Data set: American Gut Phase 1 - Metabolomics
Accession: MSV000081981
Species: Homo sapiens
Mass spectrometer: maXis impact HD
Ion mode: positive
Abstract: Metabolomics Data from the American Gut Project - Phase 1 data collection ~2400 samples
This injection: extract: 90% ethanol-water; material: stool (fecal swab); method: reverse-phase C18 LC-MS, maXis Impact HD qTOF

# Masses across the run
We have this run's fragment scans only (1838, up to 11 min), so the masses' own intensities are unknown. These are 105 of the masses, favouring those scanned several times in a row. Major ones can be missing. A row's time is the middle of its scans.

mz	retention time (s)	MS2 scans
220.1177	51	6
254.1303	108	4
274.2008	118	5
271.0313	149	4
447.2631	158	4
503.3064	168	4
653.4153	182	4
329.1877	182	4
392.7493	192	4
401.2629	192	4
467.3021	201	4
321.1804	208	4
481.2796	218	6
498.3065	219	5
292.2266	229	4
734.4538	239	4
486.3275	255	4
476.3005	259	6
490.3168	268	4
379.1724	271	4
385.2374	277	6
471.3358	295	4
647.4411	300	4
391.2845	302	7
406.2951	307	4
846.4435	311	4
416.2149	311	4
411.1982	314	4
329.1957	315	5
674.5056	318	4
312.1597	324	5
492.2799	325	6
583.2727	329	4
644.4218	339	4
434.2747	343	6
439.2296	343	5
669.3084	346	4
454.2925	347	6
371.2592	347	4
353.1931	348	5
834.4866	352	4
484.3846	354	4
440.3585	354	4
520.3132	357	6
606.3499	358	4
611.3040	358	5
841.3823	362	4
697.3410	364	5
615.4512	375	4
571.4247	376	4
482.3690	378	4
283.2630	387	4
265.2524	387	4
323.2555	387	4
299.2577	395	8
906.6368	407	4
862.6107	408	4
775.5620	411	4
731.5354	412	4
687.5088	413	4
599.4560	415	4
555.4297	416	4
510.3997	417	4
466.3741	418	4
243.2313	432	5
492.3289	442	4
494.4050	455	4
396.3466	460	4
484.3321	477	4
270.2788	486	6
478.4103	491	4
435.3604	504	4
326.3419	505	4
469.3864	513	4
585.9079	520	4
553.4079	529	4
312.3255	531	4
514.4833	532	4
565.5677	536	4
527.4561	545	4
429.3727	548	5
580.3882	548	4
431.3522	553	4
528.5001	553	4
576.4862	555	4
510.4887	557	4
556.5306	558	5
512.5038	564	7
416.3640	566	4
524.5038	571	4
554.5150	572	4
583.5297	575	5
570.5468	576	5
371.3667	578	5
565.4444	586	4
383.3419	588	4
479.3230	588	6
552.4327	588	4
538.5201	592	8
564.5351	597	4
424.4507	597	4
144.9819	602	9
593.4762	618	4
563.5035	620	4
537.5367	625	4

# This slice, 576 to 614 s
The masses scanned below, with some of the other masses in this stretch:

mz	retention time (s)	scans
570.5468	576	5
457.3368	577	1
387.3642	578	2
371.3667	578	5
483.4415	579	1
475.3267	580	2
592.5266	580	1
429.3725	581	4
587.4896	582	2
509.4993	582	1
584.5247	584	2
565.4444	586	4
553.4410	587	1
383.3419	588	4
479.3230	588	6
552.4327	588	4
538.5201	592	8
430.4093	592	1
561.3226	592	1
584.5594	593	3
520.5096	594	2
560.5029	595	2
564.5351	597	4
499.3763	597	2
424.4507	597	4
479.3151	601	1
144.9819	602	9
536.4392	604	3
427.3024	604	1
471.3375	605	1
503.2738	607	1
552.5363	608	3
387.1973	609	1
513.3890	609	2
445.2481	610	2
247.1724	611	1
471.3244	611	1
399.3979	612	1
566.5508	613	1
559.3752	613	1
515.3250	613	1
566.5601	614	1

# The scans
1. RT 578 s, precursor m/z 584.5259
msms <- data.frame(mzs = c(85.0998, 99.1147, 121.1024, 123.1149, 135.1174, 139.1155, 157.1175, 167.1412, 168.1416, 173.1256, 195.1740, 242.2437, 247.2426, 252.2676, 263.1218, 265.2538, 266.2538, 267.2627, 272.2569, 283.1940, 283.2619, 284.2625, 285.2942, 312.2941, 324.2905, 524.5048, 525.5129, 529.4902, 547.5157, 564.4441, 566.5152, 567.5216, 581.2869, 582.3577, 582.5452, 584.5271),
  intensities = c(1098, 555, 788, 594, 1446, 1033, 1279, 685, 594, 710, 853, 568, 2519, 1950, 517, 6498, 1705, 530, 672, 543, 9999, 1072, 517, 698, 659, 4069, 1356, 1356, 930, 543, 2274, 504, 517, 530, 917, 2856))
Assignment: Tentative composition C35H70NO5+. This scan alone may not settle the call.

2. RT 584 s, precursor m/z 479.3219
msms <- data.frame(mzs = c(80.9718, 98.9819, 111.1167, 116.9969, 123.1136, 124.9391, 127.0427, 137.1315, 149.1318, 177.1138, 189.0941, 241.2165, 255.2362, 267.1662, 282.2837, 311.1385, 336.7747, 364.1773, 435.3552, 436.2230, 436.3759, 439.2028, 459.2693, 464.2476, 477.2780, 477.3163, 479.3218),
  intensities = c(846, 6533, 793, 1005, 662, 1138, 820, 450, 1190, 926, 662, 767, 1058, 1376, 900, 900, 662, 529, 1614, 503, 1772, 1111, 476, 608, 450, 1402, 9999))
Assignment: Low-mass fragments fit 149.1318 C11H17+, 137.1315 C10H17+, 111.1167 C8H15+. Formula: undetermined. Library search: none.

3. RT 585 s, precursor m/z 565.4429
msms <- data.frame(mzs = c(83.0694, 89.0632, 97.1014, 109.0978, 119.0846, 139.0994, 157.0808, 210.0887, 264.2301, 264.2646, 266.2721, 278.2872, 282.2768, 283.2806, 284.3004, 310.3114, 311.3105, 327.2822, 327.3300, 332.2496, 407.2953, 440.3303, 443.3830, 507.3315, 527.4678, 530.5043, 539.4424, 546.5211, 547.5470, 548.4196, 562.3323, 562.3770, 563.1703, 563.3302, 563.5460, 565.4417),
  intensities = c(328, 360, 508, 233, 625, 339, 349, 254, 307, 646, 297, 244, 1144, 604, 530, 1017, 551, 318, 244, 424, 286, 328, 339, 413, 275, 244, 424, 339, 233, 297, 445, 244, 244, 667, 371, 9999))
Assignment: Tentative composition C32H62NaO6+. This ion alone may not settle the call.

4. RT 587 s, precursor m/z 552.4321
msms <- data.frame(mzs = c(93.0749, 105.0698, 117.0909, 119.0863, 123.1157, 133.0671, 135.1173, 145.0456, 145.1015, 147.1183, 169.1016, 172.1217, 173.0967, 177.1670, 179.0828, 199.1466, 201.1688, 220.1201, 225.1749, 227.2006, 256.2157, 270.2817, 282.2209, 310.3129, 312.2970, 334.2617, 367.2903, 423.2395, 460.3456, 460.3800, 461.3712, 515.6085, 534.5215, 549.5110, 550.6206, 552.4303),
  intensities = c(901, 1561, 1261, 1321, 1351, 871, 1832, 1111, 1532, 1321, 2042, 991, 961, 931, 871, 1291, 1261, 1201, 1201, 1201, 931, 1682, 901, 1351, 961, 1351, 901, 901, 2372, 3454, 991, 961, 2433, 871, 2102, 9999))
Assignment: Low-mass fragments fit 169.1016 C13H13+, 145.1015 C11H13+, 135.1173 C10H15+, 123.1157 C9H15+, 117.0909 C6H13O2+, 105.0698 C8H9+. Formula: undetermined. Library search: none.

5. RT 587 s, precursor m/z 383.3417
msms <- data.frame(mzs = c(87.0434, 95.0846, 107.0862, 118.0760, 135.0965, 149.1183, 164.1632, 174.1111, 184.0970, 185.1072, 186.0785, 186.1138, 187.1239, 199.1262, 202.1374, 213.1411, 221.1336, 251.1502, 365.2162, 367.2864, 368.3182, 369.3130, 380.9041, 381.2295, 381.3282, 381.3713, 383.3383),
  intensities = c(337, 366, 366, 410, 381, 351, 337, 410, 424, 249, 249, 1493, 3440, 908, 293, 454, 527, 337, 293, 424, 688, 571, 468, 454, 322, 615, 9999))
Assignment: Tentative composition C26H43N2+. This scan alone may not settle the call.

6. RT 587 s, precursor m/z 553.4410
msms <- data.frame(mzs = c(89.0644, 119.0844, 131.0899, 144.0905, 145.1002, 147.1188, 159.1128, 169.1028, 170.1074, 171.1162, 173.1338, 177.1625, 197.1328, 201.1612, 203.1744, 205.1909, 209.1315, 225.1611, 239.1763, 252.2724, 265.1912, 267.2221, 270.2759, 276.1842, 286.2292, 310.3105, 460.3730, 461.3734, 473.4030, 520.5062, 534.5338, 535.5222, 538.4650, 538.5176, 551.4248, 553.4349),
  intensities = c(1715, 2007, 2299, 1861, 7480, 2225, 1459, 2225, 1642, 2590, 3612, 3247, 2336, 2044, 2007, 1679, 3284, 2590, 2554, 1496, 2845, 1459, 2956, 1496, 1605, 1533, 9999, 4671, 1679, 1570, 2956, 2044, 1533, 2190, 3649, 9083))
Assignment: Tentative composition C40H57O+.

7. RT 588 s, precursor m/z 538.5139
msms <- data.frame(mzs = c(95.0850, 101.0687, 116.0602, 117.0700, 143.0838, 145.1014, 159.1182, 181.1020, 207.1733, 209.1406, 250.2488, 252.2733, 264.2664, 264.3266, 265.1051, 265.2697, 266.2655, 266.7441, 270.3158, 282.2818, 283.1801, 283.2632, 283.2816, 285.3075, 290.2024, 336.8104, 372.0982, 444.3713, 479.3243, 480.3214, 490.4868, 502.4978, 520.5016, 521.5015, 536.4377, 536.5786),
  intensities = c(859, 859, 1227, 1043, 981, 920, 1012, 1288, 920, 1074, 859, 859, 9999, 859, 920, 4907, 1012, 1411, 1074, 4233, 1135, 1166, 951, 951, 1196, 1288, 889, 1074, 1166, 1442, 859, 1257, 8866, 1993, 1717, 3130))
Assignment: Losses from the precursor: H2O to 520.5016. Low-mass fragments fit 145.1014 C11H13+, 117.0700 C9H9+, 95.0850 C7H11+. Formula: undetermined. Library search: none.

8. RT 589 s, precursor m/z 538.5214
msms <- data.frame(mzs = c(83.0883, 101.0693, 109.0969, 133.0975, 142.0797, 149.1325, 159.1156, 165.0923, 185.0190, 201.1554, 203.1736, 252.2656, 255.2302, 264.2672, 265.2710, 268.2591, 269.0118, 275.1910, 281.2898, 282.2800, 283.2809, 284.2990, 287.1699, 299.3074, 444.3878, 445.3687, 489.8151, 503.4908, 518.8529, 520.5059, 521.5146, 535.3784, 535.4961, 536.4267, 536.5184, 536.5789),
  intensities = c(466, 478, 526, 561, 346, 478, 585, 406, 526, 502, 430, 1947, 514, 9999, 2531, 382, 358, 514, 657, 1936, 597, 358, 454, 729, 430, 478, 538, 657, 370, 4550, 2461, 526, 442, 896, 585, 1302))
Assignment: ceramide; Cer 18:1;O2/16:0; C34H67NO3; [M+H]+.
Fragment ions:
- m/z 149.1325 C11H17+
- m/z 159.1156 C12H15+
- m/z 255.2302 C16H31O2+
- m/z 264.2672 C18H34N+
- m/z 520.5059 C34H66NO2+ (loss of H2O)

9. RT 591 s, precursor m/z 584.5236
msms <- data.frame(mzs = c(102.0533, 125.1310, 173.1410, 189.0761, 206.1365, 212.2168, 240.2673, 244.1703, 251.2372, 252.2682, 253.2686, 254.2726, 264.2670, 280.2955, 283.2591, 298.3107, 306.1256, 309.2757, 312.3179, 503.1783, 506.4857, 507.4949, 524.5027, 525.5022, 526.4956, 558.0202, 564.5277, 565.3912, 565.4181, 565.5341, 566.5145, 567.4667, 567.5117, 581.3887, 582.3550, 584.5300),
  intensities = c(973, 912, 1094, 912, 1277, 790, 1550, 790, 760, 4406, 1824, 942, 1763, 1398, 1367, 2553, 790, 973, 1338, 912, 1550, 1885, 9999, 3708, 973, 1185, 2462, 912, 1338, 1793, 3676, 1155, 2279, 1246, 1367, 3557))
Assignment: Tentative composition C35H70NO5+.

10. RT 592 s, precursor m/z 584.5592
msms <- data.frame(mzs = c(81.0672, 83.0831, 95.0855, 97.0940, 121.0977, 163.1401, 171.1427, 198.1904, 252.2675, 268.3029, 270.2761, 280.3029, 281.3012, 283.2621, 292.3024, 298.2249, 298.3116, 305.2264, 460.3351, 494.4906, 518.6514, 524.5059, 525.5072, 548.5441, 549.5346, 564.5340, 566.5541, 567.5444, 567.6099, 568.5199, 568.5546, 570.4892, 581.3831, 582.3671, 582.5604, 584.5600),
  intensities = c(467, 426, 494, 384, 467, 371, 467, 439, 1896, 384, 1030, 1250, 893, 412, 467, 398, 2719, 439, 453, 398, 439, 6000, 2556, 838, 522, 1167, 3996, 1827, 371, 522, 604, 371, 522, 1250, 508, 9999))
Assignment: The ion is C36H74NO4+. This scan alone may not settle the call.

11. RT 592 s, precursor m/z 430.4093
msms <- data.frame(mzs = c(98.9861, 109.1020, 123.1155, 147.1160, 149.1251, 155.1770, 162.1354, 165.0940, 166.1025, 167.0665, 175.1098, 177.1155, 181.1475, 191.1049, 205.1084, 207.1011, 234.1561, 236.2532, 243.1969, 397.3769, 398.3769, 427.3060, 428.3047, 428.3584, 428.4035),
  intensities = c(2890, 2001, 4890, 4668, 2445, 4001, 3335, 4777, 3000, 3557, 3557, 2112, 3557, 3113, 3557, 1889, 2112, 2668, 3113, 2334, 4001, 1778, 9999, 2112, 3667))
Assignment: Low-mass fragments fit 147.1160 C11H15+, 123.1155 C9H15+. Formula: undetermined. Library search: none.

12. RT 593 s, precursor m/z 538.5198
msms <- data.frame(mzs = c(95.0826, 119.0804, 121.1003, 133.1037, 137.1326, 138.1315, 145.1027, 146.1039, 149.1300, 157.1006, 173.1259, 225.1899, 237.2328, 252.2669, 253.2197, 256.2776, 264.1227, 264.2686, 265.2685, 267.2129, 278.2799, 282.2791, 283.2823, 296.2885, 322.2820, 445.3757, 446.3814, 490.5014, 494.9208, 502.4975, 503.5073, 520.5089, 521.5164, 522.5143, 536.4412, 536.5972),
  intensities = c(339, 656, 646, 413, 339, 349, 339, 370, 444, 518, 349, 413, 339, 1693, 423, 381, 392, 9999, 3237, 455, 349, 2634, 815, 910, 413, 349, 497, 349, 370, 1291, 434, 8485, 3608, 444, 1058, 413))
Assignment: The fragments point to ceramide: Cer 18:1;O2/16:0, C34H67NO3, [M+H]+.
Fragment ions:
- m/z 121.1003 C9H13+
- m/z 157.1006 C12H13+
- m/z 252.2669 C17H34N+
- m/z 264.2686 C18H34N+
- m/z 282.2791 C18H36NO+
- m/z 502.4975 C34H64NO+ (loss of 2 H2O)
- m/z 520.5089 C34H66NO2+ (loss of H2O)

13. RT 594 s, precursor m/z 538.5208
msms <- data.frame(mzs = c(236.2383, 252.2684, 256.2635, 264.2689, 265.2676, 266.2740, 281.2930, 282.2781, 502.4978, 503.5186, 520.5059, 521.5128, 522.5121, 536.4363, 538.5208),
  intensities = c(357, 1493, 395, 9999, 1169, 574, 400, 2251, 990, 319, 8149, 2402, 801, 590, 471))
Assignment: Cer 18:1;O2/16:0, C34H67NO3, [M+H]+; ceramide by its class-specific fragments.
Fragment ions:
- m/z 252.2684 C17H34N+
- m/z 264.2689 C18H34N+
- m/z 282.2781 C18H36NO+
- m/z 502.4978 C34H64NO+ (loss of 2 H2O)
- m/z 520.5059 C34H66NO2+ (loss of H2O)
- m/z 538.5208 C34H68NO3+ (precursor)

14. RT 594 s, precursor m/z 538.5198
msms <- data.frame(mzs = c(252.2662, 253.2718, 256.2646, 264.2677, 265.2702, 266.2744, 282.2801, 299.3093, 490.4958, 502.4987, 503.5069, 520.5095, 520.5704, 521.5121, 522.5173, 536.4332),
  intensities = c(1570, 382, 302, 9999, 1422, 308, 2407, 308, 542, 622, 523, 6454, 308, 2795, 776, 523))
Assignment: [M+H]+ of Cer 18:1;O2/16:0, C34H67NO3 (rule-based lipid annotation).
Fragment ions:
- m/z 252.2662 C17H34N+
- m/z 264.2677 C18H34N+
- m/z 490.4958 C33H64NO+ (loss of CH4O2)
- m/z 502.4987 C34H64NO+ (loss of 2 H2O)
- m/z 520.5095 C34H66NO2+ (loss of H2O)

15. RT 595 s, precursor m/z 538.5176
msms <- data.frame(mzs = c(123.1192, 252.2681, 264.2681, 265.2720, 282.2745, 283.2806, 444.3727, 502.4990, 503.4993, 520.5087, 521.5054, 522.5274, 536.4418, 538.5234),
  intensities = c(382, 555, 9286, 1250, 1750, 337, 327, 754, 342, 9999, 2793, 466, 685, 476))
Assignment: C34H67NO3, seen as [M+H]+: Cer 18:1;O2/16:0.
Fragment ions:
- m/z 252.2681 C17H34N+
- m/z 264.2681 C18H34N+
- m/z 502.4990 C34H64NO+ (loss of 2 H2O)
- m/z 520.5087 C34H66NO2+ (loss of H2O)
- m/z 538.5234 C34H68NO3+ (precursor)

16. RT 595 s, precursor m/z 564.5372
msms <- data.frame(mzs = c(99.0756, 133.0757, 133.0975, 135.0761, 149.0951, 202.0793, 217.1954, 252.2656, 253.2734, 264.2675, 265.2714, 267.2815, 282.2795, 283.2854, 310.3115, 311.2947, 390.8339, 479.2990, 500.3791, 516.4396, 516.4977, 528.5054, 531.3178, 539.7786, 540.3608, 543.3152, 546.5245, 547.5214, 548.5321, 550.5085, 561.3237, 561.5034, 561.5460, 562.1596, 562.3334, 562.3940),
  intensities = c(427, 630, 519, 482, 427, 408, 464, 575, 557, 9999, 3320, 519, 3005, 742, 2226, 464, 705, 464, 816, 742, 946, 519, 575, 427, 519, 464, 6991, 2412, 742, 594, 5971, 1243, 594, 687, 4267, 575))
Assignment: Level 3: Cer 18:1;O2/18:1 | C36H69NO3 | [M+H]+. Double-bond positions are not determined.
Fragment ions:
- m/z 149.0951 C10H13O+
- m/z 217.1954 C16H25+
- m/z 264.2675 C18H34N+
- m/z 282.2795 C18H36NO+
- m/z 311.2947 C20H39O2+
- m/z 546.5245 C36H68NO2+ (loss of H2O)

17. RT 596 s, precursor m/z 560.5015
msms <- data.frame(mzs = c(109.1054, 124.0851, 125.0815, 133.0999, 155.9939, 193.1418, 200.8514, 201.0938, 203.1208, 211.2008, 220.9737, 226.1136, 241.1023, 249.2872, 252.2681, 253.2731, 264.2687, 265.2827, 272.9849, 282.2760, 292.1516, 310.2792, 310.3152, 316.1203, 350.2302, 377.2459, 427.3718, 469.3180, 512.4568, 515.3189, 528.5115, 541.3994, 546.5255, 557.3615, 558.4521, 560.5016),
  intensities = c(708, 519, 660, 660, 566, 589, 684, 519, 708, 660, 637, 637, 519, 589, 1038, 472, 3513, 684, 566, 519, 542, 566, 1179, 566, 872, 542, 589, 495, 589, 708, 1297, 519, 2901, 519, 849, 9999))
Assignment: Comes out with scan 8, and together they fit one molecule, C34H67NO3, as [M+H]+ there and [M+Na]+ here. Without that clue: Probably Cer 36:4;O2, C36H65NO3, as [M+H]+.

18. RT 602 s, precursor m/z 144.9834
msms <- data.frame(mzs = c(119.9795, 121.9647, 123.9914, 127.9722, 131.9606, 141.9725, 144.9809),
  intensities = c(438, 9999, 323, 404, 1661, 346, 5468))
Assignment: Reads as inorganic or metal-containing ion.

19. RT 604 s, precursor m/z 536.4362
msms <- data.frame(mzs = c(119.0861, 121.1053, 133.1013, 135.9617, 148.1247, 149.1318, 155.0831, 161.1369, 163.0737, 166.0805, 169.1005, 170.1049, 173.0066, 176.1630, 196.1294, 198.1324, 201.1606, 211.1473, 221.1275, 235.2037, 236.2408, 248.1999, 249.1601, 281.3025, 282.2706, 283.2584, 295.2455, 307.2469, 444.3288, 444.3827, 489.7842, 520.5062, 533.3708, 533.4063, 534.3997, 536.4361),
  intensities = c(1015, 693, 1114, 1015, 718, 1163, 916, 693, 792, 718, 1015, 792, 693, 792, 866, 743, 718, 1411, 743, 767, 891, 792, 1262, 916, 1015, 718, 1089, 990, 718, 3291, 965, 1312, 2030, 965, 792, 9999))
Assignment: Low-mass fragments fit 169.1005 C13H13+, 149.1318 C11H17+, 133.1013 C10H13+. Formula: undetermined. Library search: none.

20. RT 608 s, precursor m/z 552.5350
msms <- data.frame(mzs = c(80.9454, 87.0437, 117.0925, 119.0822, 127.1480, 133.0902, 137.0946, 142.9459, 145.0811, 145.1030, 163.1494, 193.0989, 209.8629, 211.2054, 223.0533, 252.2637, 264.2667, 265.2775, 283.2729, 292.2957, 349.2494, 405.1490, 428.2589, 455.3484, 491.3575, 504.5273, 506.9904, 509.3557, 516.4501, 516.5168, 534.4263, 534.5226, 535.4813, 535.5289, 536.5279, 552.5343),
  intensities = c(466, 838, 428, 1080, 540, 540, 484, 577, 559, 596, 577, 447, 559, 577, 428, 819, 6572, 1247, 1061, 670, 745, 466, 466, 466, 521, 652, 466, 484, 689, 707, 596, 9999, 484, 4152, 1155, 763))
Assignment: Lipid: Cer 18:1;O2/17:0 (C35H69NO3, [M+H]+).
Fragment ions:
- m/z 87.0437 C4H7O2+
- m/z 127.1480 C9H19+
- m/z 137.0946 C9H13O+
- m/z 211.2054 C14H27O+
- m/z 264.2667 C18H34N+
- m/z 534.5226 C35H68NO2+ (loss of H2O)
- m/z 552.5343 C35H70NO3+ (precursor)

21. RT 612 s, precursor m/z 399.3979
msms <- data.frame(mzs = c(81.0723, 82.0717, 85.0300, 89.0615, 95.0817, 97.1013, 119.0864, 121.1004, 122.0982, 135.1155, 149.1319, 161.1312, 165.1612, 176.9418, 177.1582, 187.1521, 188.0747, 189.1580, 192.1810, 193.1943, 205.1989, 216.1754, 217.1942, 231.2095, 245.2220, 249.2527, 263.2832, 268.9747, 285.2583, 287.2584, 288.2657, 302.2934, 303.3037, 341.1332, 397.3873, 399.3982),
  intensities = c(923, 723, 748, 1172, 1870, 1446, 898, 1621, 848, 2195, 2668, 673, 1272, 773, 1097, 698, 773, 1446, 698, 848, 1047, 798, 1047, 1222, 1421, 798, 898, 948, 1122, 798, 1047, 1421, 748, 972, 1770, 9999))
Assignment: Tentative composition C29H51+.

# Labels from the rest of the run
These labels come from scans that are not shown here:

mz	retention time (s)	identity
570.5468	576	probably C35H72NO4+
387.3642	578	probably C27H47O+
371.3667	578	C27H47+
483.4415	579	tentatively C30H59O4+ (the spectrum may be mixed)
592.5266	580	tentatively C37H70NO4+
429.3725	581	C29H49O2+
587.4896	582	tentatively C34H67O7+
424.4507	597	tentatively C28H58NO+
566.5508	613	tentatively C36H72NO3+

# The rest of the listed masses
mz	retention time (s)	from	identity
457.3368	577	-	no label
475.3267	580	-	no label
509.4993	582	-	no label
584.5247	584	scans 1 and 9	tentatively C35H70NO5+
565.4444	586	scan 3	tentatively C32H62NaO6+
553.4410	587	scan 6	tentatively C40H57O+
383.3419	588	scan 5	tentatively C26H43N2+
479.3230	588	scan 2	no label
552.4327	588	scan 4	no label
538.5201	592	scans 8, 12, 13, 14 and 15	Cer 18:1;O2/16:0, C34H67NO3 [M+H]+
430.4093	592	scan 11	no label
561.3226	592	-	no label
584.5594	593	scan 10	probably C36H74NO4+
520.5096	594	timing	probably [M+H-H2O]+ of the molecule that gives 538.5201 (Cer 18:1;O2/16:0)
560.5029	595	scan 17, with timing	likely Cer 36:4;O2, C36H65NO3 [M+H]+, though it may just be [M+Na]+ of the molecule that gives 538.5201 (Cer 18:1;O2/16:0)
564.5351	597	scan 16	Cer 18:1;O2/18:1, C36H69NO3 [M+H]+
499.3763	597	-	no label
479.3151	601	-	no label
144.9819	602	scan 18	probably an inorganic or metal-containing ion
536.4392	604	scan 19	no label
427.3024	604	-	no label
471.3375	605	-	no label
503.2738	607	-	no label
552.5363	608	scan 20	Cer 18:1;O2/17:0, C35H69NO3 [M+H]+
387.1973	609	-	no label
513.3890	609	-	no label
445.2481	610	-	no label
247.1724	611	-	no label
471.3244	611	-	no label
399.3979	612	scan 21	tentatively C29H51+
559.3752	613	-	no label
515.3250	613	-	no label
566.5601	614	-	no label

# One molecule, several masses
- At 592 s, 2 masses probably come from one molecule, Cer 18:1;O2/16:0 (C34H67NO3): 538.5201 [M+H]+ and 520.5096 [M+H-H2O]+.